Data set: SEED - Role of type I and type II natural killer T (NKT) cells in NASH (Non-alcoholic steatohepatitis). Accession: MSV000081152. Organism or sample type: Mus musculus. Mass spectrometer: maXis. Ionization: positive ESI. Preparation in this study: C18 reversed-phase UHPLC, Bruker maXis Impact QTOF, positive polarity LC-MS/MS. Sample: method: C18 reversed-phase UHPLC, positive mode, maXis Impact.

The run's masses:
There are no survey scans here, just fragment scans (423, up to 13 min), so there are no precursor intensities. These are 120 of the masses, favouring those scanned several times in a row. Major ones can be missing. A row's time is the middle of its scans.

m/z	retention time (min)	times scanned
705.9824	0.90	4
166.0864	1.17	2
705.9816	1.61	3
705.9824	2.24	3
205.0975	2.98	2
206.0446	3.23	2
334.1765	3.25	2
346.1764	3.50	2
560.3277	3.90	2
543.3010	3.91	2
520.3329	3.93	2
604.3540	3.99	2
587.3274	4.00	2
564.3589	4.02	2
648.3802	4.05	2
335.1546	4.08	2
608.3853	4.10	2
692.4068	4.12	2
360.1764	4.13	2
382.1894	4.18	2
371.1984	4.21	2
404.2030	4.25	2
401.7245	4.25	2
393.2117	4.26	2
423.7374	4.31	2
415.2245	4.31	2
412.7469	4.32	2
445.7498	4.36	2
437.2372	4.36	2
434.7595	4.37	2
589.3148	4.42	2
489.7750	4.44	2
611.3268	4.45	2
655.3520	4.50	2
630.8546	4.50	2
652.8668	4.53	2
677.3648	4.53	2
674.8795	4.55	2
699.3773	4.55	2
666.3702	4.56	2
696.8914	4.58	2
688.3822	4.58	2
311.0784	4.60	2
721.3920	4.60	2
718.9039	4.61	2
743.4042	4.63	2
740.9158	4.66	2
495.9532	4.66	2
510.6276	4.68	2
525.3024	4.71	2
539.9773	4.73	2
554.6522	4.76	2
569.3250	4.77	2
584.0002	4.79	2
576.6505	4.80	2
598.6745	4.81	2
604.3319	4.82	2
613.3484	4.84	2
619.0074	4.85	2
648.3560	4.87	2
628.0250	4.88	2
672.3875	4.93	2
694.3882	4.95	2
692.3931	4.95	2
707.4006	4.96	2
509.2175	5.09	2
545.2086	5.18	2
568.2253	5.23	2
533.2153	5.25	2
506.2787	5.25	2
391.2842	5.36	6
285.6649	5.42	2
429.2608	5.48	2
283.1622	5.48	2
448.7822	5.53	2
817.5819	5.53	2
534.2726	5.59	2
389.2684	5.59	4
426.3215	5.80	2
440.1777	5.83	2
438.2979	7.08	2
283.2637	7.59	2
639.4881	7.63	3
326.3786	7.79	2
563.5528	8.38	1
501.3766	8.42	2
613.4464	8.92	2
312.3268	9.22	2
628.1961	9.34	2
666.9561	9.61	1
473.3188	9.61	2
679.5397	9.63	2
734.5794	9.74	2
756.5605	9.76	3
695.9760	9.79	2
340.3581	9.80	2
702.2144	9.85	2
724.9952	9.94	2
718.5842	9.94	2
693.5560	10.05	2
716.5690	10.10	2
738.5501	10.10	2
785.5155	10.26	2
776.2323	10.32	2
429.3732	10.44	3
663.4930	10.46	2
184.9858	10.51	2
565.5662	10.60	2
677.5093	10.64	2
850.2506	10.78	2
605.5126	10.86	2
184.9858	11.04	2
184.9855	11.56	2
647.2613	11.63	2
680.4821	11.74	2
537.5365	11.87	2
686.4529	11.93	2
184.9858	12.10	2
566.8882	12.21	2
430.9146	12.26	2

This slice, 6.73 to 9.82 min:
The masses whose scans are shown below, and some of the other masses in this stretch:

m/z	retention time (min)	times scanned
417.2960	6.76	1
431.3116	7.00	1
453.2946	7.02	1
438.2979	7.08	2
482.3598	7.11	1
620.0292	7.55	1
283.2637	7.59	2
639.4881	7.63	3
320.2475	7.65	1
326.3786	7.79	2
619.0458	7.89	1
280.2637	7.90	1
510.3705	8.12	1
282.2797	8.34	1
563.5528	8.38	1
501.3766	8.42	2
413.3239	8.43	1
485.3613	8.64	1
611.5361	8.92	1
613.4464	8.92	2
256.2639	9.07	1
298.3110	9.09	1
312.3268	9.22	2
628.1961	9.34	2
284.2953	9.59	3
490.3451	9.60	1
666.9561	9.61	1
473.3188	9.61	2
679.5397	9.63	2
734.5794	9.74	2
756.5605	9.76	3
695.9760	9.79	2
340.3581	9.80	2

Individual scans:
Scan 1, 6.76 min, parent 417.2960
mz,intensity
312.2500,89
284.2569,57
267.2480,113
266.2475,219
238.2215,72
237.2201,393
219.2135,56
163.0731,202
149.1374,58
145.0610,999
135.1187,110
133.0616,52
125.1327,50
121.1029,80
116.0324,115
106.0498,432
Ion C21H41N2O6+, likely [M+H]+ of C21H40N2O6; structure open. This scan alone may not settle the call.
Fragment ions: 266.2475 = C17H32NO+; 145.0610 = C5H9N2O3+; 133.0616 = C4H9N2O3+; 125.1327 = C9H17+; 106.0498 = C3H8NO3+
Structure candidates for C21H40N2O6 [M+H]+, most likely first: CCCCCCCCCCCCCC(O)CC(=O)NCC(=O)NC(CO)C(=O)O (in silico): 10%; CC(C)CCCCCCCCCCC(O)CC(=O)NCC(=O)NC(CO)C(=O)O (in silico): 6%; not listed: 84%

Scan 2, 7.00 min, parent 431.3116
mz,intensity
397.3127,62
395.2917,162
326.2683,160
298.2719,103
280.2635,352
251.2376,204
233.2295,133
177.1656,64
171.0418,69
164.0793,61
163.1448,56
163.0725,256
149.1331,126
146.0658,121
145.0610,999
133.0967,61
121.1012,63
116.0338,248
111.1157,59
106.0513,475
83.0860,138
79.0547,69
Tentatively N-3-hydroxy-13-methyl-hexadecanoyl glycyl-serine, CC(C)CCCCCCCCCCCC(O)CC(=O)NCC(=O)NC(CO)C(=O)O or a related isomer (C22H42N2O6, [M+H]+). Likely class: Carboxylic acids and derivatives.
Fragment ions: 395.2917 = C22H39N2O4+ (loss of 2 H2O); 326.2683 = C19H36NO3+; 280.2635 = C18H34NO+; 251.2376 = C17H31O+; 163.1448 = C7H19N2O2+; 163.0725 = C5H11N2O4+; 149.1331 = C11H17+; 145.0610 = C5H9N2O3+; 133.0967 = C5H13N2O2+; 121.1012 = C9H13+; 116.0338 = C4H6NO3+; 83.0860 = C6H11+; 79.0547 = C6H7+

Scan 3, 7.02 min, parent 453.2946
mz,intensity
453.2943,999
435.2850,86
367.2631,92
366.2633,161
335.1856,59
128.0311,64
Comes out with scan 2, and the two masses fit one molecule, C22H42N2O6, as [M+H]+ there and [M+Na]+ here. Tentatively N-3-hydroxy-13-methyl-hexadecanoyl glycyl-serine, CC(C)CCCCCCCCCCCC(O)CC(=O)NCC(=O)NC(CO)C(=O)O or a related isomer (C22H42N2O6, [M+Na]+). Likely class: Carboxylic acids and derivatives. This ion alone may not settle the call.
Fragment ions: 453.2943 = C22H42N2NaO6+ (precursor); 435.2850 = C22H40N2NaO5+ (loss of H2O); 128.0311 = C3H7NNaO3+

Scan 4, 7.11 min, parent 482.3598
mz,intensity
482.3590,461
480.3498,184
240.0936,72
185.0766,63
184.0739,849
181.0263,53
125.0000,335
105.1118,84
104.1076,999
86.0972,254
Likely the lipid LPC O-16:0 (C24H52NO6P, [M+H]+).
Fragment ions: 482.3590 = C24H53NO6P+ (precursor); 184.0739 = C5H15NO4P+; 181.0263 = C5H10O5P+; 125.0000 = C2H6O4P+; 104.1076 = C5H14NO+; 86.0972 = C5H12N+

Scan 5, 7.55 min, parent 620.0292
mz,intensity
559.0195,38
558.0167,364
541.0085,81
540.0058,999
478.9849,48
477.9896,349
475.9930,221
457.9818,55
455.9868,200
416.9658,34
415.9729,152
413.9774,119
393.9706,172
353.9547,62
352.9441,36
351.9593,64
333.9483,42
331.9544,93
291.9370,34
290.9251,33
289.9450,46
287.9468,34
Reads as inorganic or metal-containing ion.

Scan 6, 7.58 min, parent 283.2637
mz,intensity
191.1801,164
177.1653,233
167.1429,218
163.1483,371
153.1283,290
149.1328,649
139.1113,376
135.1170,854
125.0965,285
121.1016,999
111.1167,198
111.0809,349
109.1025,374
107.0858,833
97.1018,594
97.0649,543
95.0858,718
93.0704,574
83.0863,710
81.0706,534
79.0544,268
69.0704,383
Ion C18H35O2+, likely [M+H]+ of C18H34O2; structure open. Likely class: Fatty Acyls.
Fragment ions: 167.1429 = C11H19O+; 153.1283 = C10H17O+; 149.1328 = C11H17+; 139.1113 = C9H15O+; 135.1170 = C10H15+; 125.0965 = C8H13O+; 121.1016 = C9H13+; 111.1167 = C8H15+; 111.0809 = C7H11O+; 107.0858 = C8H11+; 97.1018 = C7H13+; 97.0649 = C6H9O+; 95.0858 = C7H11+; 93.0704 = C7H9+; 83.0863 = C6H11+; 81.0706 = C6H9+; 79.0544 = C6H7+; 69.0704 = C5H9+

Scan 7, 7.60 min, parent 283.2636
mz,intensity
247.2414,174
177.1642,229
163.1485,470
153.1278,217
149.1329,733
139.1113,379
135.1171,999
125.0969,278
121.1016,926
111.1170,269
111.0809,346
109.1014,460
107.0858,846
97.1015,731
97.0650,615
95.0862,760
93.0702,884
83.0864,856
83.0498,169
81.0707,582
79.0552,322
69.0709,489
Ion C18H35O2+, likely [M+H]+ of C18H34O2; structure open. Likely class: Fatty Acyls.
Fragment ions: 153.1278 = C10H17O+; 149.1329 = C11H17+; 139.1113 = C9H15O+; 135.1171 = C10H15+; 125.0969 = C8H13O+; 121.1016 = C9H13+; 111.1170 = C8H15+; 111.0809 = C7H11O+; 109.1014 = C8H13+; 107.0858 = C8H11+; 97.1015 = C7H13+; 97.0650 = C6H9O+; 95.0862 = C7H11+; 93.0702 = C7H9+; 83.0864 = C6H11+; 83.0498 = C5H7O+; 81.0707 = C6H9+; 79.0552 = C6H7+; 69.0709 = C5H9+

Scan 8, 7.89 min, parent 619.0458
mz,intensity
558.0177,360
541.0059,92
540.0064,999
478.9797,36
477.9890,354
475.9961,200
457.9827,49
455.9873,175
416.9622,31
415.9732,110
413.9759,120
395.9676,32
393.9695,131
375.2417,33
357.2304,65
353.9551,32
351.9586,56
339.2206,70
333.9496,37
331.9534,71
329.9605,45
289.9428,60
Reads as inorganic or metal-containing ion.

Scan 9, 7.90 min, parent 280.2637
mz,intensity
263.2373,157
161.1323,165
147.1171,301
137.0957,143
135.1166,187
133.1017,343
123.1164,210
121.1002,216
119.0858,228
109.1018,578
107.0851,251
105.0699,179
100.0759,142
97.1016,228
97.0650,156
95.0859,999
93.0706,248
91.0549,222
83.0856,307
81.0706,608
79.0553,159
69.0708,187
A weak lead: FA 18:2 amide, C18H33NO, [M+H]+.
Fragment ions: 263.2373 = C18H31O+ (loss of NH3); 147.1171 = C11H15+; 137.0957 = C9H13O+; 135.1166 = C10H15+; 133.1017 = C10H13+; 123.1164 = C9H15+; 119.0858 = C9H11+; 109.1018 = C8H13+; 107.0851 = C8H11+; 105.0699 = C8H9+; 100.0759 = C5H10NO+; 97.1016 = C7H13+; 97.0650 = C6H9O+; 95.0859 = C7H11+; 93.0706 = C7H9+; 91.0549 = C7H7+; 83.0856 = C6H11+; 81.0706 = C6H9+; 79.0553 = C6H7+; 69.0708 = C5H9+

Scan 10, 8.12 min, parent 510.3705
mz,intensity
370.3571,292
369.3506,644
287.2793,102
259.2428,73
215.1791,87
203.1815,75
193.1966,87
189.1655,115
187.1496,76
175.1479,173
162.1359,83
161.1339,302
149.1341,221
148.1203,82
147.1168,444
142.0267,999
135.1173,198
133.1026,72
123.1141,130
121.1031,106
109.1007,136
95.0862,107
[M+H]+ of C29H52NO4P; probably CC(C)CCCC(C)C1CCC2C3CC=C4CC(OP(=O)(O)OCCN)CCC4(C)C3CCC12C or a near isomer.
Fragment ions: 259.2428 = C19H31+; 215.1791 = C16H23+; 175.1479 = C13H19+; 147.1168 = C11H15+; 142.0267 = C2H9NO4P+; 135.1173 = C10H15+; 109.1007 = C8H13+; 95.0862 = C7H11+
Structure candidates for C29H52NO4P [M+H]+, most likely first: CC(C)CCCC(C)C1CCC2C3CC=C4CC(OP(=O)(O)OCCN)CCC4(C)C3CCC12C: 34%; not listed: 66%

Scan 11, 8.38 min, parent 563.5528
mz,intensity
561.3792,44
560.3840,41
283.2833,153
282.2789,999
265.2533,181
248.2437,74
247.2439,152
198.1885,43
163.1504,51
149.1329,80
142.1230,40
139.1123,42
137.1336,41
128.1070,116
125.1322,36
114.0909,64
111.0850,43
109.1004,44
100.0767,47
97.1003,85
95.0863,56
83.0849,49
Ion formula probably C36H71N2O2+. This ion alone may not settle the call.
Fragment ions: 282.2789 = C18H36NO+; 265.2533 = C18H33O+; 149.1329 = C11H17+; 142.1230 = C8H16NO+; 139.1123 = C9H15O+; 137.1336 = C10H17+; 128.1070 = C7H14NO+; 114.0909 = C6H12NO+; 109.1004 = C8H13+; 100.0767 = C5H10NO+; 97.1003 = C7H13+; 95.0863 = C7H11+; 83.0849 = C6H11+

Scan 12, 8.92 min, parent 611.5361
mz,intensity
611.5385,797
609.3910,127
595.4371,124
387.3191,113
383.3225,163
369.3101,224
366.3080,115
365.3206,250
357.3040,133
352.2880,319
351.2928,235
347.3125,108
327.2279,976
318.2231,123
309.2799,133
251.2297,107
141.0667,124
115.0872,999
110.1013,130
Tentatively CCCCCCCCCCCCCC(=O)OC(CCCCCCCC)CCCCCCCC(=O)NC(CCCN)C(=O)O or a related isomer (C36H70N2O5, [M+H]+).

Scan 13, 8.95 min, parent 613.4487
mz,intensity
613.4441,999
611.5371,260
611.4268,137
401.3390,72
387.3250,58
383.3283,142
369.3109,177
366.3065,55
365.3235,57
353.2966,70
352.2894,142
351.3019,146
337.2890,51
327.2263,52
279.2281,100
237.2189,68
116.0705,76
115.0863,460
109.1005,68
Low-mass fragments fit 116.0705 C5H10NO2+, 115.0863 C5H11N2O+. No confident formula. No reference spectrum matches.

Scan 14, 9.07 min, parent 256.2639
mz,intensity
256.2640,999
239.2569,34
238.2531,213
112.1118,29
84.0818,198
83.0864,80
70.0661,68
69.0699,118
Ion C16H34NO+, likely [M+H]+ of C16H33NO; structure open.
Fragment ions: 256.2640 = C16H34NO+ (precursor); 238.2531 = C16H32N+ (loss of H2O); 112.1118 = C7H14N+; 84.0818 = C5H10N+; 83.0864 = C6H11+; 70.0661 = C4H8N+; 69.0699 = C5H9+

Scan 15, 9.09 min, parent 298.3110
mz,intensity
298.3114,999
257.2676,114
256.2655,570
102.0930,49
The ion is C19H40NO+. This scan alone may not settle the call.

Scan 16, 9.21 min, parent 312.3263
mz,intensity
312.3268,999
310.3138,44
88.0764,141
Ion C20H42NO+, likely [M+H]+ of C20H41NO; structure open.
Fragment ions: 312.3268 = C20H42NO+ (precursor); 88.0764 = C4H10NO+
Structure candidates for C20H41NO [M+H]+, most likely first: 4-hexadecylmorpholine, CCCCCCCCCCCCCCCCN1CCOCC1: 34%; not listed: 66%

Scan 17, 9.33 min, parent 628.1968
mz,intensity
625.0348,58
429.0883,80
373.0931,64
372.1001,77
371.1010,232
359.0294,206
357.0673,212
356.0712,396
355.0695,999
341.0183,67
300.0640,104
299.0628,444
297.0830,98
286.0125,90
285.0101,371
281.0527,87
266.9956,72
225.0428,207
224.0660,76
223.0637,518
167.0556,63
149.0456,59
Reads as siloxane background ion.

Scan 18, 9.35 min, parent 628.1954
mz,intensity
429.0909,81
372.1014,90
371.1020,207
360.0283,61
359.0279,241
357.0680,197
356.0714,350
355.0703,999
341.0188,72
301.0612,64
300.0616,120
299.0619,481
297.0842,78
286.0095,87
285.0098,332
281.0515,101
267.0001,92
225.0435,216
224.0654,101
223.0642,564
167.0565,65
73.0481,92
Low-mass fragments fit 167.0565 C6H7N4O2+. No confident formula. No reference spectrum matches.

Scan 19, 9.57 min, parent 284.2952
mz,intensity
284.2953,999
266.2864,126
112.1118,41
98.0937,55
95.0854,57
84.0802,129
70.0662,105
Ion C18H38NO+, likely [M+H]+ of C18H37NO; structure open. This scan alone may not settle the call.
Fragment ions: 284.2953 = C18H38NO+ (precursor); 112.1118 = C7H14N+; 95.0854 = C7H11+; 84.0802 = C5H10N+; 70.0662 = C4H8N+

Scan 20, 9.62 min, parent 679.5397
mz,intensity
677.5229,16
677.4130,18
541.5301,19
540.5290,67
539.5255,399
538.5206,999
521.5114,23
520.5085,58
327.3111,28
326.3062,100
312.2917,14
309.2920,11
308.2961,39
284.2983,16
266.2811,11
A weak lead: PE-Cer 34:0;O3, C36H75N2O7P, [M+H]+.
Fragment ions: 538.5206 = C34H68NO3+; 520.5085 = C34H66NO2+; 326.3062 = C20H40NO2+

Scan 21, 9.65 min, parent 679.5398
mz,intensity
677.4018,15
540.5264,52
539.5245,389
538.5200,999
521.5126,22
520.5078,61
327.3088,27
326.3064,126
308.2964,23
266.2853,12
A weak lead: PE-Cer 34:0;O3, C36H75N2O7P, [M+H]+.
Fragment ions: 538.5200 = C34H68NO3+; 520.5078 = C34H66NO2+; 326.3064 = C20H40NO2+

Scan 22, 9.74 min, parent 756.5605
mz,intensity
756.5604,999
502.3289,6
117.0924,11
The ion is C40H79NNaO10+. This ion alone may not settle the call.

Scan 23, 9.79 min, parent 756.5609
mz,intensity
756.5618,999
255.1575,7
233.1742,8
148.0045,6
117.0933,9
The ion is C40H79NNaO10+. This ion alone may not settle the call.

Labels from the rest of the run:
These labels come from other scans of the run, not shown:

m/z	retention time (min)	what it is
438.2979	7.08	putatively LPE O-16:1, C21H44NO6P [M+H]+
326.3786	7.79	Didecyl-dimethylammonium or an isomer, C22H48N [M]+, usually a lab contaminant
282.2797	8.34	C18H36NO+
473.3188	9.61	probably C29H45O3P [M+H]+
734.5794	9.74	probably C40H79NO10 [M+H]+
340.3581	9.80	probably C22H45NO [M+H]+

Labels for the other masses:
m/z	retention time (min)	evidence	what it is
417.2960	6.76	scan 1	probably C21H40N2O6 [M+H]+
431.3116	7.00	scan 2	tentatively N-3-hydroxy-13-methyl-hexadecanoyl glycyl-serine or an isomer, C22H42N2O6 [M+H]+
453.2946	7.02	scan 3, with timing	probably [M+Na]+ of the molecule that gives 431.3116 (C22H42N2O6)
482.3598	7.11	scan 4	likely LPC O-16:0, C24H52NO6P [M+H]+
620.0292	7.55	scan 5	probably an inorganic or metal-containing ion
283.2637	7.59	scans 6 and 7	probably C18H34O2 [M+H]+
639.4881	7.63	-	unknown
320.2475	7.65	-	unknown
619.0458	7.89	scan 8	probably an inorganic or metal-containing ion
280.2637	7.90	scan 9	tentatively FA 18:2 amide, C18H33NO [M+H]+
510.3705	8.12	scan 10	likely CC(C)CCCC(C)C1CCC2C3CC=C4CC(OP(=O)(O)OCCN)CCC4(C)C3CCC12C or an isomer, C29H52NO4P [M+H]+
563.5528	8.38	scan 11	tentatively C36H71N2O2+
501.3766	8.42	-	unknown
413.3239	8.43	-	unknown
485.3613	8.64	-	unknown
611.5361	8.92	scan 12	tentatively CCCCCCCCCCCCCC(=O)OC(CCCCCCCC)CCCCCCCC(=O)NC(CCCN)C(=O)O or an isomer, C36H70N2O5 [M+H]+
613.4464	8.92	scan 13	unknown
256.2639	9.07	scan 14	probably C16H33NO [M+H]+
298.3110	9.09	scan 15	probably C19H40NO+
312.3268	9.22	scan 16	probably C20H41NO [M+H]+
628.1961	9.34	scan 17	probably a siloxane background ion
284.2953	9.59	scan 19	probably C18H37NO [M+H]+
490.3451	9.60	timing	probably [M+NH4]+ of the molecule that gives 473.3188 (C29H45O3P)
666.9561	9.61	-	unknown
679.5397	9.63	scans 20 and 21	tentatively PE-Cer 34:0;O3, C36H75N2O7P [M+H]+
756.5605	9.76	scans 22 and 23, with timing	probably [M+Na]+ of the molecule that gives 734.5794 (C40H79NO10)
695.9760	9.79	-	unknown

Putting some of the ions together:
- At 7.00 min, 2 masses probably come from one molecule, tentatively N-3-hydroxy-13-methyl-hexadecanoyl glycyl-serine or an isomer (C22H42N2O6): 431.3116 [M+H]+ and 453.2946 [M+Na]+.
- At 9.61 min, 2 masses probably come from one molecule, C29H45O3P: 473.3188 [M+H]+ and 490.3451 [M+NH4]+.
- At 9.74 min, 2 masses probably come from one molecule, C40H79NO10: 734.5794 [M+H]+ and 756.5605 [M+Na]+.